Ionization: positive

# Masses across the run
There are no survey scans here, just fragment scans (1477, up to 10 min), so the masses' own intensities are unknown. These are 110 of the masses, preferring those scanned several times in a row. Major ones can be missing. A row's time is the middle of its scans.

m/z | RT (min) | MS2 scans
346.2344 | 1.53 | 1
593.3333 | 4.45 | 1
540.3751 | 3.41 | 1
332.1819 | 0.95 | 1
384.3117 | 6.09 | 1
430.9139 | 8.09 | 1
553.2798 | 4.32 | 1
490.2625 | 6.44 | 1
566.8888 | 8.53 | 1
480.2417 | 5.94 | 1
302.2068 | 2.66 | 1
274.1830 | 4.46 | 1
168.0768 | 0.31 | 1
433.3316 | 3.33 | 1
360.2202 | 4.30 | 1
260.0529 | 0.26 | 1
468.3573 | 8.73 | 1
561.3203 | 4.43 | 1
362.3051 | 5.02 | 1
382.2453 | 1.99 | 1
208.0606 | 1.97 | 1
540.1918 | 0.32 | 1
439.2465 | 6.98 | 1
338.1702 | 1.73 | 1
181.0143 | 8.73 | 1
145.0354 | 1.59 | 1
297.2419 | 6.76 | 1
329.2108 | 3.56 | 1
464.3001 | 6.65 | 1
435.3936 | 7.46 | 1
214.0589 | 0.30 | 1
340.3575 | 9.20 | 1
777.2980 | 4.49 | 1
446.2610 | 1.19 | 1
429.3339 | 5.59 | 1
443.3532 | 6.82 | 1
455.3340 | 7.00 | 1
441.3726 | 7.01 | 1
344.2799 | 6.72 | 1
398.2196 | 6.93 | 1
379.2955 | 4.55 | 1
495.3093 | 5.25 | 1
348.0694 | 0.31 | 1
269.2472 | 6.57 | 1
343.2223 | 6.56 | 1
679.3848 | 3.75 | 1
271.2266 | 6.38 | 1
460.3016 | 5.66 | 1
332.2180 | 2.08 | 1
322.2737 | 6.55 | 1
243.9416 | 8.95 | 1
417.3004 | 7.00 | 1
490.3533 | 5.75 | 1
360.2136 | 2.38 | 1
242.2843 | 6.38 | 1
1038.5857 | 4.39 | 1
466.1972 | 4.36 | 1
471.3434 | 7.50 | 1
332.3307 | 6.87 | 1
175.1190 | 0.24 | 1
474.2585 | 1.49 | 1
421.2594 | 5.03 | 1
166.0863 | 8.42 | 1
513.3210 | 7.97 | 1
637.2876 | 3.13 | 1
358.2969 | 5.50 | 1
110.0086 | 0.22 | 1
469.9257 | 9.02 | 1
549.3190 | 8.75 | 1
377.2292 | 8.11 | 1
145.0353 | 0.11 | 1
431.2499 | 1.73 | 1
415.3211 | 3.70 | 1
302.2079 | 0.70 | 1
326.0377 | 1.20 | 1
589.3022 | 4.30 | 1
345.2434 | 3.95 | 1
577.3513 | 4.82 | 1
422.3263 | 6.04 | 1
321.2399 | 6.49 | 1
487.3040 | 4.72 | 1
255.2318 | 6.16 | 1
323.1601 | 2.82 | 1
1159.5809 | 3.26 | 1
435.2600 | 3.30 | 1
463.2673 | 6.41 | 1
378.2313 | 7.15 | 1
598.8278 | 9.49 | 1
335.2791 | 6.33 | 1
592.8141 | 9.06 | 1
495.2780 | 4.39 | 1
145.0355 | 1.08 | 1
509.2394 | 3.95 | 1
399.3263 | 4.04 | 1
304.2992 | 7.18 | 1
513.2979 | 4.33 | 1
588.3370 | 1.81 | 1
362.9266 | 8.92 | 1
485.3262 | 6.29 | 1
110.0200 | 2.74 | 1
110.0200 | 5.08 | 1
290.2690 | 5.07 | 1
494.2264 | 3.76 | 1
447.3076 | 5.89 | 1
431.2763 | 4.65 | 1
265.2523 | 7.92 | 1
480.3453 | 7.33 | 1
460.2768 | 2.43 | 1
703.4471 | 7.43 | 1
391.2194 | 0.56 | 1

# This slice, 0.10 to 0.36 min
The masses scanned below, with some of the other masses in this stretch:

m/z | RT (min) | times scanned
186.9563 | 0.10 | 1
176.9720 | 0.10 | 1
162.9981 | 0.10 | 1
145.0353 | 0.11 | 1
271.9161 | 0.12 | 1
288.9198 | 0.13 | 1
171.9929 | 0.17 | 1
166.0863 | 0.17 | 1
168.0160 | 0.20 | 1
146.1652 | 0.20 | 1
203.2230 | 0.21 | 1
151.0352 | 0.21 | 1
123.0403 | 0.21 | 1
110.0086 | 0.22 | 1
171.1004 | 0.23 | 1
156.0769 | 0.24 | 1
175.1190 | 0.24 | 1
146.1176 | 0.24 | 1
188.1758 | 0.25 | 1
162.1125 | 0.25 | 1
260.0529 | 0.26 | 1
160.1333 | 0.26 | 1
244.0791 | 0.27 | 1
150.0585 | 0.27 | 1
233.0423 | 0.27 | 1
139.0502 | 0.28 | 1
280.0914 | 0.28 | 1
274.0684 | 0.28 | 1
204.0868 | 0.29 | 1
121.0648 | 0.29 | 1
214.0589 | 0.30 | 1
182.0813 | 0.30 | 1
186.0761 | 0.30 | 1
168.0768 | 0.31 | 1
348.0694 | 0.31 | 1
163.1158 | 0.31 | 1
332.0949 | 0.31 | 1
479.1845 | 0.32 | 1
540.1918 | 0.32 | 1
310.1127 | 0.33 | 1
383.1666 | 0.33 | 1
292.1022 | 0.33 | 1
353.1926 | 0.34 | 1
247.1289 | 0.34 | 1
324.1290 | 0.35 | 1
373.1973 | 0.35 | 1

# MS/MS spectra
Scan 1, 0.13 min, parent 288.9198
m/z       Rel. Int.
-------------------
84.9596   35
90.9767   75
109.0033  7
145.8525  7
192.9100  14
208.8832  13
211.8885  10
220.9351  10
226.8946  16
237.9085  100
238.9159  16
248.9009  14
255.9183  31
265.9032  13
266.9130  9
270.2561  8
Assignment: Likely inorganic or metal-containing ion. Confidence 0.80.

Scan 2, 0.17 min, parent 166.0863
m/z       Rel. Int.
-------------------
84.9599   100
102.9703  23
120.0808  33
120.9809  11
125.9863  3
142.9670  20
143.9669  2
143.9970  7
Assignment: Ion formula C9H12NO2+; adduct and structure open. Much of the strong signal is not assigned to this ion.

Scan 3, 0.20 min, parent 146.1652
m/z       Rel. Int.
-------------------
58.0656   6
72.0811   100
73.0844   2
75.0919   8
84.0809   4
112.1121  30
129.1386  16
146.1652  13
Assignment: C7H19N3, seen as [M+H]+. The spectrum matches spermidine, NCCCCNCCCN (MSI level 2). A positional isomer or stereoisomer could give the same spectrum. Class: Organonitrogen compounds.
Assigned peaks: 146.1652 = C7H20N3+ (precursor) | 129.1386 = C7H17N2+ (loss of NH3) | 75.0919 = C3H11N2+ (loss of C4H9N) | 72.0811 = C4H10N+ (piece *CCCCN) | 58.0656 = C3H8N+ (loss of C4H12N2)

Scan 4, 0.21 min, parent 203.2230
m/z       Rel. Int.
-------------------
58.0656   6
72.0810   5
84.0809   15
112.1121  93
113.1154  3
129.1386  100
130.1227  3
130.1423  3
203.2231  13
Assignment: [M+H]+ of Spermine (C10H26N4); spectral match. NCCCNCCCCNCCCN. Class: Organic nitrogen compounds > Organonitrogen compounds.
Assigned peaks: 203.2231 = C10H27N4+ (precursor) | 129.1386 = C7H17N2+ (piece *CCCCNCCCN) | 84.0809 = C5H10N+ | 72.0810 = C4H10N+ (loss of C6H17N3) | 58.0656 = C3H8N+ (loss of C7H19N3)

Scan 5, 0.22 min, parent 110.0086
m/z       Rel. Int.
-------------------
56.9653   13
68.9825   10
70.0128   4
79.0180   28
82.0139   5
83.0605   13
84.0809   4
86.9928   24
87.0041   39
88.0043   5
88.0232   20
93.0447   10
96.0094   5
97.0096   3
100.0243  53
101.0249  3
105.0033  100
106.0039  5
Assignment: Reads as magnesium adduct ion (MgC3H4NO2+). Confidence 0.79.

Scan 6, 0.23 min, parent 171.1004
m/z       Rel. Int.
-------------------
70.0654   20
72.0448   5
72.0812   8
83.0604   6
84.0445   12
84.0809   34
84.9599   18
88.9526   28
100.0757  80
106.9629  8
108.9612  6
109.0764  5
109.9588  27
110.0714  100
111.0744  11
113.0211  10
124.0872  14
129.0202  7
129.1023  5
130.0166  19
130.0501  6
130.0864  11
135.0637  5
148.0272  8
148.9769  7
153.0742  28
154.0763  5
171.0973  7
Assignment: Fragments with one fitting formula: 109.0764 C6H9N2+.

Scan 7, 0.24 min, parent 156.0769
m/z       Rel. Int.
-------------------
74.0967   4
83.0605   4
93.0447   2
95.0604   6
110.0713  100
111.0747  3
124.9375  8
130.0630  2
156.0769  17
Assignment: histidine, NC(Cc1c[nH]cn1)C(=O)O; C6H9N3O2, [M+H]+. No standard was run. Confidence 0.91. Likely class: Carboxylic acids and derivatives.
Candidates for C6H9N3O2 [M+H]+, with the chance of each: histidine, NC(Cc1c[nH]cn1)C(=O)O: 91% | something else: 9%
Assigned peaks: 156.0769 = C6H10N3O2+ (precursor) | 110.0713 = C5H8N3+ histidine immonium | 95.0604 = C5H7N2+ (loss of CH3NO2)

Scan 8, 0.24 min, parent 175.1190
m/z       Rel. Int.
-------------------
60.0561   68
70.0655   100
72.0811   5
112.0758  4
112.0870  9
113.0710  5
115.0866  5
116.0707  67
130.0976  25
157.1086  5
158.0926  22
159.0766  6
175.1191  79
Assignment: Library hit: Arginine; C6H14N4O2; [M+H]+; N=C(N)NCCCC(N)C(=O)O. Belongs to Organic acids and derivatives > Carboxylic acids and derivatives.
Assigned peaks: 175.1191 = C6H15N4O2+ (precursor) | 158.0926 = C6H12N3O2+ (loss of NH3) | 157.1086 = C6H13N4O+ (loss of H2O) | 130.0976 = C5H12N3O+ (loss of CH3NO) | 116.0707 = C5H10NO2+ (piece *CCCC(N)C(=O)O) | 115.0866 = C5H11N2O+ (loss of CH4N2O) | 113.0710 = C5H9N2O+ (loss of CH6N2O) | 112.0870 = C5H10N3+ (loss of CH5NO2) | 72.0811 = C4H10N+ (loss of C2H5N3O2) | 70.0655 = C4H8N+ (loss of C2H7N3O2)

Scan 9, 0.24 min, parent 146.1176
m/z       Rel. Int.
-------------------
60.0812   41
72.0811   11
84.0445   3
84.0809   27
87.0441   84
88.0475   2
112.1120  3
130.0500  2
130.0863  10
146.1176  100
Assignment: Ion formula C7H16NO2+; adduct and structure open. Confidence 1.00.
Assigned peaks: 146.1176 = C7H16NO2+ (precursor) | 130.0863 = C6H12NO2+ (loss of CH4) | 87.0441 = C4H7O2+ (loss of C3H9N) | 84.0809 = C5H10N+ (loss of C2H6O2) | 72.0811 = C4H10N+ (loss of C3H6O2) | 60.0812 = C3H10N+ (loss of C4H6O2)

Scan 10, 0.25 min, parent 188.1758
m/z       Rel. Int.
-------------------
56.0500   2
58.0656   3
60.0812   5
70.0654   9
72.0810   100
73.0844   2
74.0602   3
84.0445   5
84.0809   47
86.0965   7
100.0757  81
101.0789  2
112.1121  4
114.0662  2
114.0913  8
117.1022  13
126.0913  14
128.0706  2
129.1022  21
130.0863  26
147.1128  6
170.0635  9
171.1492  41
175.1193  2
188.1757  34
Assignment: N1-Acetylspermidine, C9H21N3O, [M+H]+, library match (level 2). SMILES CC(=O)NCCCNCCCCN. Belongs to Organic acids and derivatives > Carboximidic acids and derivatives.
Assigned peaks: 188.1757 = C9H22N3O+ (precursor) | 171.1492 = C9H19N2O+ (loss of NH3) | 129.1022 = C6H13N2O+ (piece *CNCCCNC(C)=O) | 117.1022 = C5H13N2O+ (piece *NCCCNC(C)=O) | 114.0913 = C6H12NO+ (loss of C3H10N2) | 112.1121 = C7H14N+ (loss of C2H8N2O) | 100.0757 = C5H10NO+ (piece *CCCNC(C)=O) | 86.0965 = C5H12N+ (loss of C4H10N2O) | 84.0809 = C5H10N+ (loss of C4H12N2O) | 84.0445 = C4H6NO+ | 72.0810 = C4H10N+ (piece *CCCCN) | 70.0654 = C4H8N+ (loss of C5H14N2O) | 60.0812 = C3H10N+ (loss of C6H12N2O) | 58.0656 = C3H8N+ (loss of C6H14N2O) | 56.0500 = C3H6N+ (loss of C6H16N2O)

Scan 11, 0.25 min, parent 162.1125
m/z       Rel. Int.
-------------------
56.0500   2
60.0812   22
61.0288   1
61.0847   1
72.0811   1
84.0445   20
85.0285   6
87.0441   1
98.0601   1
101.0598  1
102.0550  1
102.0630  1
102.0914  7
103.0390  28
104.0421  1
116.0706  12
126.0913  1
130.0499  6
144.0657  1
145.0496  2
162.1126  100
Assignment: Ion formula C7H16NO3+; adduct and structure open. Confidence 1.00. Likely class: Organonitrogen compounds.
Assigned peaks: 162.1126 = C7H16NO3+ (precursor) | 116.0706 = C5H10NO2+ (loss of C2H6O) | 103.0390 = C4H7O3+ (loss of C3H9N) | 102.0914 = C5H12NO+ (loss of C2H4O2) | 102.0550 = C4H8NO2+ (loss of C3H8O) | 98.0601 = C5H8NO+ | 85.0285 = C4H5O2+ | 84.0445 = C4H6NO+ | 60.0812 = C3H10N+ (loss of C4H6O3) | 56.0500 = C3H6N+ (loss of C4H10O3)

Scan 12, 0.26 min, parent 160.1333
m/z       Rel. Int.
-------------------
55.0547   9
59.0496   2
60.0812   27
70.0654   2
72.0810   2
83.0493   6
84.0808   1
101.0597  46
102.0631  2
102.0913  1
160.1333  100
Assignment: Ion formula C8H18NO2+; adduct and structure open. Confidence 1.00.
Assigned peaks: 160.1333 = C8H18NO2+ (precursor) | 101.0597 = C5H9O2+ (loss of C3H9N) | 83.0493 = C5H7O+ | 60.0812 = C3H10N+ (loss of C5H8O2) | 55.0547 = C4H7+ (loss of C4H11NO2)

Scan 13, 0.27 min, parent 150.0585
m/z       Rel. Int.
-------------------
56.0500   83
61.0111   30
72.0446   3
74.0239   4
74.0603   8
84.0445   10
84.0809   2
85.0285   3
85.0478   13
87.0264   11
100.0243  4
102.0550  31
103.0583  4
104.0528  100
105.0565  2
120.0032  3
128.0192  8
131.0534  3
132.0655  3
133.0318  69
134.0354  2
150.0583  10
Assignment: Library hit: Methionine; C5H11NO2S; [M+H]+; CSCCC(N)C(=O)O. No standard was run, so an isomer is possible. (Organic acids and derivatives / Carboxylic acids and derivatives).
Assigned peaks: 150.0583 = C5H12NO2S+ (precursor) | 133.0318 = C5H9O2S+ (loss of NH3) | 104.0528 = C4H10NS+ (loss of CH2O2) | 102.0550 = C4H8NO2+ (loss of CH4S) | 87.0264 = C4H7S+ (loss of CH5NO2) | 85.0285 = C4H5O2+ | 84.0445 = C4H6NO+ | 74.0603 = C3H8NO+ (loss of C2H4OS) | 74.0239 = C2H4NO2+ (loss of C3H8S) | 61.0111 = C2H5S+ (loss of C3H7NO2) | 56.0500 = C3H6N+ (loss of C2H6O2S)

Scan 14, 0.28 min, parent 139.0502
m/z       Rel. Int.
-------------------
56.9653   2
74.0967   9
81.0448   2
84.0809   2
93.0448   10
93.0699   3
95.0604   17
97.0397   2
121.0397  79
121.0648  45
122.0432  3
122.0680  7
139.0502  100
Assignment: Likely Urocanic acid, O=C(O)C=Cc1cnc[nH]1 (C6H6N2O2, [M+H]+). Confidence 0.76. Likely class: Azoles.
Candidates for C6H6N2O2 [M+H]+, with the chance of each: Urocanic acid, O=C(O)C=Cc1cnc[nH]1: 76% | 2-(1H-pyrimidin-6-ylidene)acetic acid, O=C(O)C=C1C=CN=CN1: 5% | something else: 19%
Assigned peaks: 139.0502 = C6H7N2O2+ (precursor) | 121.0397 = C6H5N2O+ (loss of H2O) | 95.0604 = C5H7N2+ (loss of CO2) | 93.0448 = C5H5N2+ (loss of CH2O2)

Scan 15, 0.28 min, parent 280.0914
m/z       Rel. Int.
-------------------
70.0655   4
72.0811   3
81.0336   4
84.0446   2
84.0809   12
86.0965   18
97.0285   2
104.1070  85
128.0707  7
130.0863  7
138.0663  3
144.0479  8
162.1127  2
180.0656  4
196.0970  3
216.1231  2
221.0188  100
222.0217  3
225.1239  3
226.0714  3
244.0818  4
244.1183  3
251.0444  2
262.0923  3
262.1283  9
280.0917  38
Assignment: Glycero-3-phosphocholine, C[N+](C)(C)CCOP(=O)([O-])OCC(O)CO; C8H20NO6P, [M+Na]+. No standard was run. Confidence 0.94. Likely class: Glycerophospholipids.
Candidates for C8H20NO6P [M+Na]+, with the chance of each: Glycero-3-phosphocholine, C[N+](C)(C)CCOP(=O)([O-])OCC(O)CO: 94% | something else: 6%
Assigned peaks: 280.0917 = C8H20NNaO6P+ (precursor) | 221.0188 = C5H11NaO6P+ (piece *CCOP(=O)([O-])OCC(O)CO) | 130.0863 = C6H12NO2+ | 128.0707 = C6H10NO2+ | 104.1070 = C5H14NO+ choline | 86.0965 = C5H12N+ (loss of C3H8NaO6P) | 84.0809 = C5H10N+ | 81.0336 = C5H5O+

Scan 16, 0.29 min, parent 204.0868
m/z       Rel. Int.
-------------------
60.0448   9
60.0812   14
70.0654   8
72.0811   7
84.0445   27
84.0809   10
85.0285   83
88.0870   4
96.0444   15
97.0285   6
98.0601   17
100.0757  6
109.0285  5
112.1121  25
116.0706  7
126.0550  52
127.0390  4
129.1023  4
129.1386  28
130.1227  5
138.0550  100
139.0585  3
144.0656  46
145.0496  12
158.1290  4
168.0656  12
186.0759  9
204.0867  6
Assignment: Ion formula C8H14NO5+; adduct and structure open. Confidence 1.00. Likely class: Organooxygen compounds. Possibly formed in the source.
Assigned peaks: 204.0867 = C8H14NO5+ (precursor) | 186.0759 = C8H12NO4+ (loss of H2O) | 168.0656 = C8H10NO3+ (loss of 2 H2O) | 145.0496 = C6H9O4+ (loss of C2H5NO) | 144.0656 = C6H10NO3+ (loss of C2H4O2) | 138.0550 = C7H8NO2+ | 126.0550 = C6H8NO2+ (loss of C2H6O3) | 116.0706 = C5H10NO2+ (loss of C3H4O3) | 109.0285 = C6H5O2+ | 100.0757 = C5H10NO+ (loss of C3H4O4) | 98.0601 = C5H8NO+ (loss of C3H6O4) | 97.0285 = C5H5O2+ (loss of C3H9NO3) | 96.0444 = C5H6NO+ (loss of C3H8O4) | 85.0285 = C4H5O2+ (loss of C4H9NO3) | 84.0809 = C5H10N+ (loss of C3H4O5) | 84.0445 = C4H6NO+ (loss of C4H8O4) | 72.0811 = C4H10N+ (loss of C4H4O5) | 70.0654 = C4H8N+ (loss of C4H6O5) | 60.0812 = C3H10N+ (loss of C5H4O5) | 60.0448 = C2H6NO+ (loss of C6H8O4)

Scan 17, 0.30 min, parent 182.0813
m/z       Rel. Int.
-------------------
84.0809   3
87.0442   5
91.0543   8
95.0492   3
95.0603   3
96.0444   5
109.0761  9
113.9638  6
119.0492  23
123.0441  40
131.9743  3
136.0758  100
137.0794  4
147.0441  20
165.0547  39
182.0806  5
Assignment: Neutral formula C9H11NO3 ([M+H]+); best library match Tyrosine, SMILES NC(Cc1ccc(O)cc1)C(=O)O. (Organic acids and derivatives / Carboxylic acids and derivatives).
Assigned peaks: 182.0806 = C9H12NO3+ (precursor) | 165.0547 = C9H9O3+ (loss of NH3) | 147.0441 = C9H7O2+ (loss of H2O + NH3) | 136.0758 = C8H10NO+ (loss of CH2O2) | 123.0441 = C7H7O2+ (loss of C2H5NO) | 119.0492 = C8H7O+ (loss of CH5NO2) | 95.0492 = C6H7O+ (loss of C3H5NO2) | 91.0543 = C7H7+ (loss of C2H5NO3)

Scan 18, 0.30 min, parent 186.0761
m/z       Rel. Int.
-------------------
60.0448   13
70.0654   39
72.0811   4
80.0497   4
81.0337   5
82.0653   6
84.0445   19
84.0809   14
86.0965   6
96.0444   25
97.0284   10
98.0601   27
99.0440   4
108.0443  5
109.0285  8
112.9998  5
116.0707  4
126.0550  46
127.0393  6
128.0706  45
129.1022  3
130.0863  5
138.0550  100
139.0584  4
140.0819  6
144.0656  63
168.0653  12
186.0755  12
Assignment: Ion formula C8H12NO4+; adduct and structure open. Possibly formed in the source. Confidence 1.00.
Assigned peaks: 186.0755 = C8H12NO4+ (precursor) | 168.0653 = C8H10NO3+ (loss of H2O) | 144.0656 = C6H10NO3+ (loss of C2H2O) | 138.0550 = C7H8NO2+ (loss of CH4O2) | 130.0863 = C6H12NO2+ (loss of C2O2) | 128.0706 = C6H10NO2+ (loss of C2H2O2) | 127.0393 = C6H7O3+ (loss of C2H5NO) | 126.0550 = C6H8NO2+ (loss of C2H4O2) | 109.0285 = C6H5O2+ (loss of C2H7NO2) | 108.0443 = C6H6NO+ (loss of C2H6O3) | 98.0601 = C5H8NO+ (loss of C3H4O3) | 97.0284 = C5H5O2+ (loss of C3H7NO2) | 96.0444 = C5H6NO+ (loss of C3H6O3) | 86.0965 = C5H12N+ (loss of C3O4) | 84.0809 = C5H10N+ (loss of C3H2O4) | 84.0445 = C4H6NO+ (loss of C4H6O3) | 82.0653 = C5H8N+ (loss of C3H4O4) | 81.0337 = C5H5O+ (loss of C3H7NO3) | 80.0497 = C5H6N+ (loss of C3H6O4) | 72.0811 = C4H10N+ (loss of C4H2O4) | 70.0654 = C4H8N+ (loss of C4H4O4) | 60.0448 = C2H6NO+ (loss of C6H6O3)

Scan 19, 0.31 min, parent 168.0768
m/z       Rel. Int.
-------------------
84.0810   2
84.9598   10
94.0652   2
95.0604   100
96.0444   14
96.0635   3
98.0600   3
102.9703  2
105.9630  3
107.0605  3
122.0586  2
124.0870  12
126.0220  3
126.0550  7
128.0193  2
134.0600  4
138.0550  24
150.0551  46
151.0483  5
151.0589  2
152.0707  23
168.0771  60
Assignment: Likely Spinacine, O=C(O)C1Cc2[nH]cnc2CN1 (C7H9N3O2, [M+H]+). Confidence 0.80. Likely class: Carboxylic acids and derivatives.
Candidates for C7H9N3O2 [M+H]+, with the chance of each: Spinacine, O=C(O)C1Cc2[nH]cnc2CN1: 80% | something else: 20%
Assigned peaks: 168.0771 = C7H10N3O2+ (precursor) | 126.0550 = C6H8NO2+ (loss of CH2N2) | 124.0870 = C6H10N3+ (loss of CO2) | 96.0444 = C5H6NO+ (loss of C2H4N2O) | 95.0604 = C5H7N2+ (loss of C2H3NO2)

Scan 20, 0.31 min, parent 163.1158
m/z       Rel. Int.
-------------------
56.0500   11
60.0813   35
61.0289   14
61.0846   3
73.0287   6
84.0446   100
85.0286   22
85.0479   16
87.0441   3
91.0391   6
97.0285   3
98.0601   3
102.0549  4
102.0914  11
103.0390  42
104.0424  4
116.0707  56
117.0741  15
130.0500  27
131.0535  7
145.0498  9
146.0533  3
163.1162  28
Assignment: Ion formula C7H16NO3+; adduct and structure open. Confidence 0.98. Likely class: Organonitrogen compounds. The selected precursor is its M+1 isotope peak.

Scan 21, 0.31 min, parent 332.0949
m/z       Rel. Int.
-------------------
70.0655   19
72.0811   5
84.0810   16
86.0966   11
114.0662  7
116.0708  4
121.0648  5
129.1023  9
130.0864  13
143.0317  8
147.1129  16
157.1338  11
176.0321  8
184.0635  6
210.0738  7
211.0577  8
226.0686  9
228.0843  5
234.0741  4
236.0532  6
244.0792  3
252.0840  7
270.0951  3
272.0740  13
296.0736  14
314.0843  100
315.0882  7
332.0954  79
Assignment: C11H19NNaO9+; most likely C11H19NO9 as [M+Na]+. No structure assigned. Confidence 0.97.
Candidates for C11H19NO9 [M+Na]+, with the chance of each: N-acetylneuraminate, CC(=O)NC1C(O)CC(O)(C(=O)O)OC1C(O)C(O)CO: 28% | CC(=O)NC(O)(CC(=O)C(=O)O)CC(O)C(O)C(O)CO: 8% | CC(=O)N(O)C1C(O)CC(O)(C(=O)O)OC1CC(O)CO: 7% | CC(=O)NC1CC(O)(C(=O)O)OC(C(O)C(O)CO)C1O: 7% | something else: 50%
Assigned peaks: 332.0954 = C11H19NNaO9+ (precursor) | 314.0843 = C11H17NNaO8+ (loss of H2O) | 272.0740 = C9H15NNaO7+ (loss of C2H4O2) | 252.0840 = C10H15NNaO5+ (loss of CH4O4) | 228.0843 = C8H15NNaO5+ (loss of C3H4O4) | 226.0686 = C8H13NNaO5+ (loss of C3H6O4) | 211.0577 = C8H12NaO5+ (loss of C3H7NO4) | 210.0738 = C8H13NNaO4+ (loss of C3H6O5) | 143.0317 = C4H8NaO4+ (loss of C7H11NO5) | 130.0864 = C6H12NO2+ | 121.0648 = C8H9O+ | 116.0708 = C5H10NO2+ | 86.0966 = C5H12N+ | 84.0810 = C5H10N+ | 72.0811 = C4H10N+ | 70.0655 = C4H8N+

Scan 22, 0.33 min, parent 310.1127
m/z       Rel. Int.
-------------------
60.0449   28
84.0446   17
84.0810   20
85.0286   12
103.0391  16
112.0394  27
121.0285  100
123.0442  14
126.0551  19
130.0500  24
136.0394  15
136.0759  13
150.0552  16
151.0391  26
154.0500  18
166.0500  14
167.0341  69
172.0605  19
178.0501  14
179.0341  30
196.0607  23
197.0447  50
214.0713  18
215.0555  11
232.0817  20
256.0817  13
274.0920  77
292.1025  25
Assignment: Appears at about the same time as scan 21, and together they fit one molecule, C11H19NO9, as [M+Na]+ there and [M+H]+ here. N-acetylneuraminate, C11H19NO9, [M+H]+, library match (level 2). SMILES CC(=O)NC1C(O)CC(O)(C(=O)O)OC1C(O)C(O)CO Could also be Aceneuramic acid (CC(=O)NC(C(O)CC(=O)C(=O)O)C(O)C(O)C(O)CO). (Organic oxygen compounds > Organooxygen compounds).
Assigned peaks: 292.1025 = C11H18NO8+ (loss of H2O) | 274.0920 = C11H16NO7+ (loss of 2 H2O) | 256.0817 = C11H14NO6+ (loss of 3 H2O) | 232.0817 = C9H14NO6+ (loss of C2H6O3) | 215.0555 = C9H11O6+ | 214.0713 = C9H12NO5+ | 197.0447 = C9H9O5+ | 196.0607 = C9H10NO4+ | 179.0341 = C9H7O4+ | 178.0501 = C9H8NO3+ | 172.0605 = C7H10NO4+ (loss of C4H10O5) | 167.0341 = C8H7O4+ | 166.0500 = C8H8NO3+ | 154.0500 = C7H8NO3+ | 151.0391 = C8H7O3+ | 150.0552 = C8H8NO2+ | 136.0394 = C7H6NO2+ | 130.0500 = C5H8NO3+ (loss of C6H12O6) | 126.0551 = C6H8NO2+ (loss of C5H12O7) | 123.0442 = C7H7O2+ | 121.0285 = C7H5O2+ | 112.0394 = C5H6NO2+ (loss of C6H14O7) | 103.0391 = C4H7O3+ | 85.0286 = C4H5O2+ | 84.0446 = C4H6NO+ | 60.0449 = C2H6NO+

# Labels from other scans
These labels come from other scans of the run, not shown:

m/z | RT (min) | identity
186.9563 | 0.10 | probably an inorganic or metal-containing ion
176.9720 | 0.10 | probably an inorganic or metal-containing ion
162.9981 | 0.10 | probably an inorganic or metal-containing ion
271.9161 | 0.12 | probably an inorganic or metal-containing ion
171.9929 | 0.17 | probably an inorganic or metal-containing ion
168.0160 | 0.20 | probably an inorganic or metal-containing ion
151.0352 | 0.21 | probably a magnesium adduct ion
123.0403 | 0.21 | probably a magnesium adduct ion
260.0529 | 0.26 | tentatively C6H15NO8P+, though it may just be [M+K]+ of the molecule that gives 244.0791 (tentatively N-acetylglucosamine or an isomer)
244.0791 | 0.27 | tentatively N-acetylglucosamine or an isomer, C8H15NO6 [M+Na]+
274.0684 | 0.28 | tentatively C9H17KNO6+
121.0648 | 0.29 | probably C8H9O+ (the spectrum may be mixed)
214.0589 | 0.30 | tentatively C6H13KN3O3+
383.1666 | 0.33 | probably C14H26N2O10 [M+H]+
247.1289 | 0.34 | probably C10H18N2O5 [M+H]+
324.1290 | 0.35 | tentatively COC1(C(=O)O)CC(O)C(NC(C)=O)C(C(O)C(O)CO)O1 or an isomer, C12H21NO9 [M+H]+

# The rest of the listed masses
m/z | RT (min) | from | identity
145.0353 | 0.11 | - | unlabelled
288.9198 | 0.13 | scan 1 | probably an inorganic or metal-containing ion
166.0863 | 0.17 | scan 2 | probably C9H12NO2+ (the spectrum may be mixed)
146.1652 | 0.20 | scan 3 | putatively spermidine, C7H19N3 [M+H]+
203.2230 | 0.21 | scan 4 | putatively Spermine, C10H26N4 [M+H]+
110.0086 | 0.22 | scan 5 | probably a magnesium adduct ion
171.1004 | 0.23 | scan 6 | unlabelled
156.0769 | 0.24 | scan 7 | histidine, C6H9N3O2 [M+H]+
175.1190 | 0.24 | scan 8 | putatively Arginine, C6H14N4O2 [M+H]+
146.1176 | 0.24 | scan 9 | C7H16NO2+
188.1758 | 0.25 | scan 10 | putatively N1-Acetylspermidine, C9H21N3O [M+H]+
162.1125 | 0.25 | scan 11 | C7H16NO3+
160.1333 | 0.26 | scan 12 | C8H18NO2+
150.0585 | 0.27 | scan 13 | putatively Methionine, C5H11NO2S [M+H]+
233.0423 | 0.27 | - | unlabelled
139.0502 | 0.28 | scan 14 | likely Urocanic acid, C6H6N2O2 [M+H]+
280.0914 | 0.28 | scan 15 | Glycero-3-phosphocholine, C8H20NO6P [M+Na]+
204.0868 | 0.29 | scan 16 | C8H14NO5+
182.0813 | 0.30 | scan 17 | putatively Tyrosine, C9H11NO3 [M+H]+
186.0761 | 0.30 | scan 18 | C8H12NO4+
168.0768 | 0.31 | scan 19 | likely Spinacine, C7H9N3O2 [M+H]+
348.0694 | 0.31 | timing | probably [M+K]+ of the molecule that gives 310.1127 (putatively N-acetylneuraminate or an isomer)
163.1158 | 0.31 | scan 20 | perhaps an isotope peak of C7H16NO3+
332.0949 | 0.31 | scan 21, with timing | probably [M+Na]+ of the molecule that gives 310.1127 (putatively N-acetylneuraminate or an isomer)
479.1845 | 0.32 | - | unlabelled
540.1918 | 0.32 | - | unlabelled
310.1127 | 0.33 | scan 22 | putatively N-acetylneuraminate or an isomer, C11H19NO9 [M+H]+
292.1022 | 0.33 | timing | probably [M+H-H2O]+ of the molecule that gives 310.1127 (putatively N-acetylneuraminate or an isomer)
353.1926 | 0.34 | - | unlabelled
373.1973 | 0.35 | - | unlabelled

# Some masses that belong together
- At 0.33 min, 4 masses probably come from one molecule, putatively N-acetylneuraminate or an isomer (C11H19NO9): 310.1127 [M+H]+, 332.0949 [M+Na]+, 348.0694 [M+K]+ and 292.1022 [M+H-H2O]+.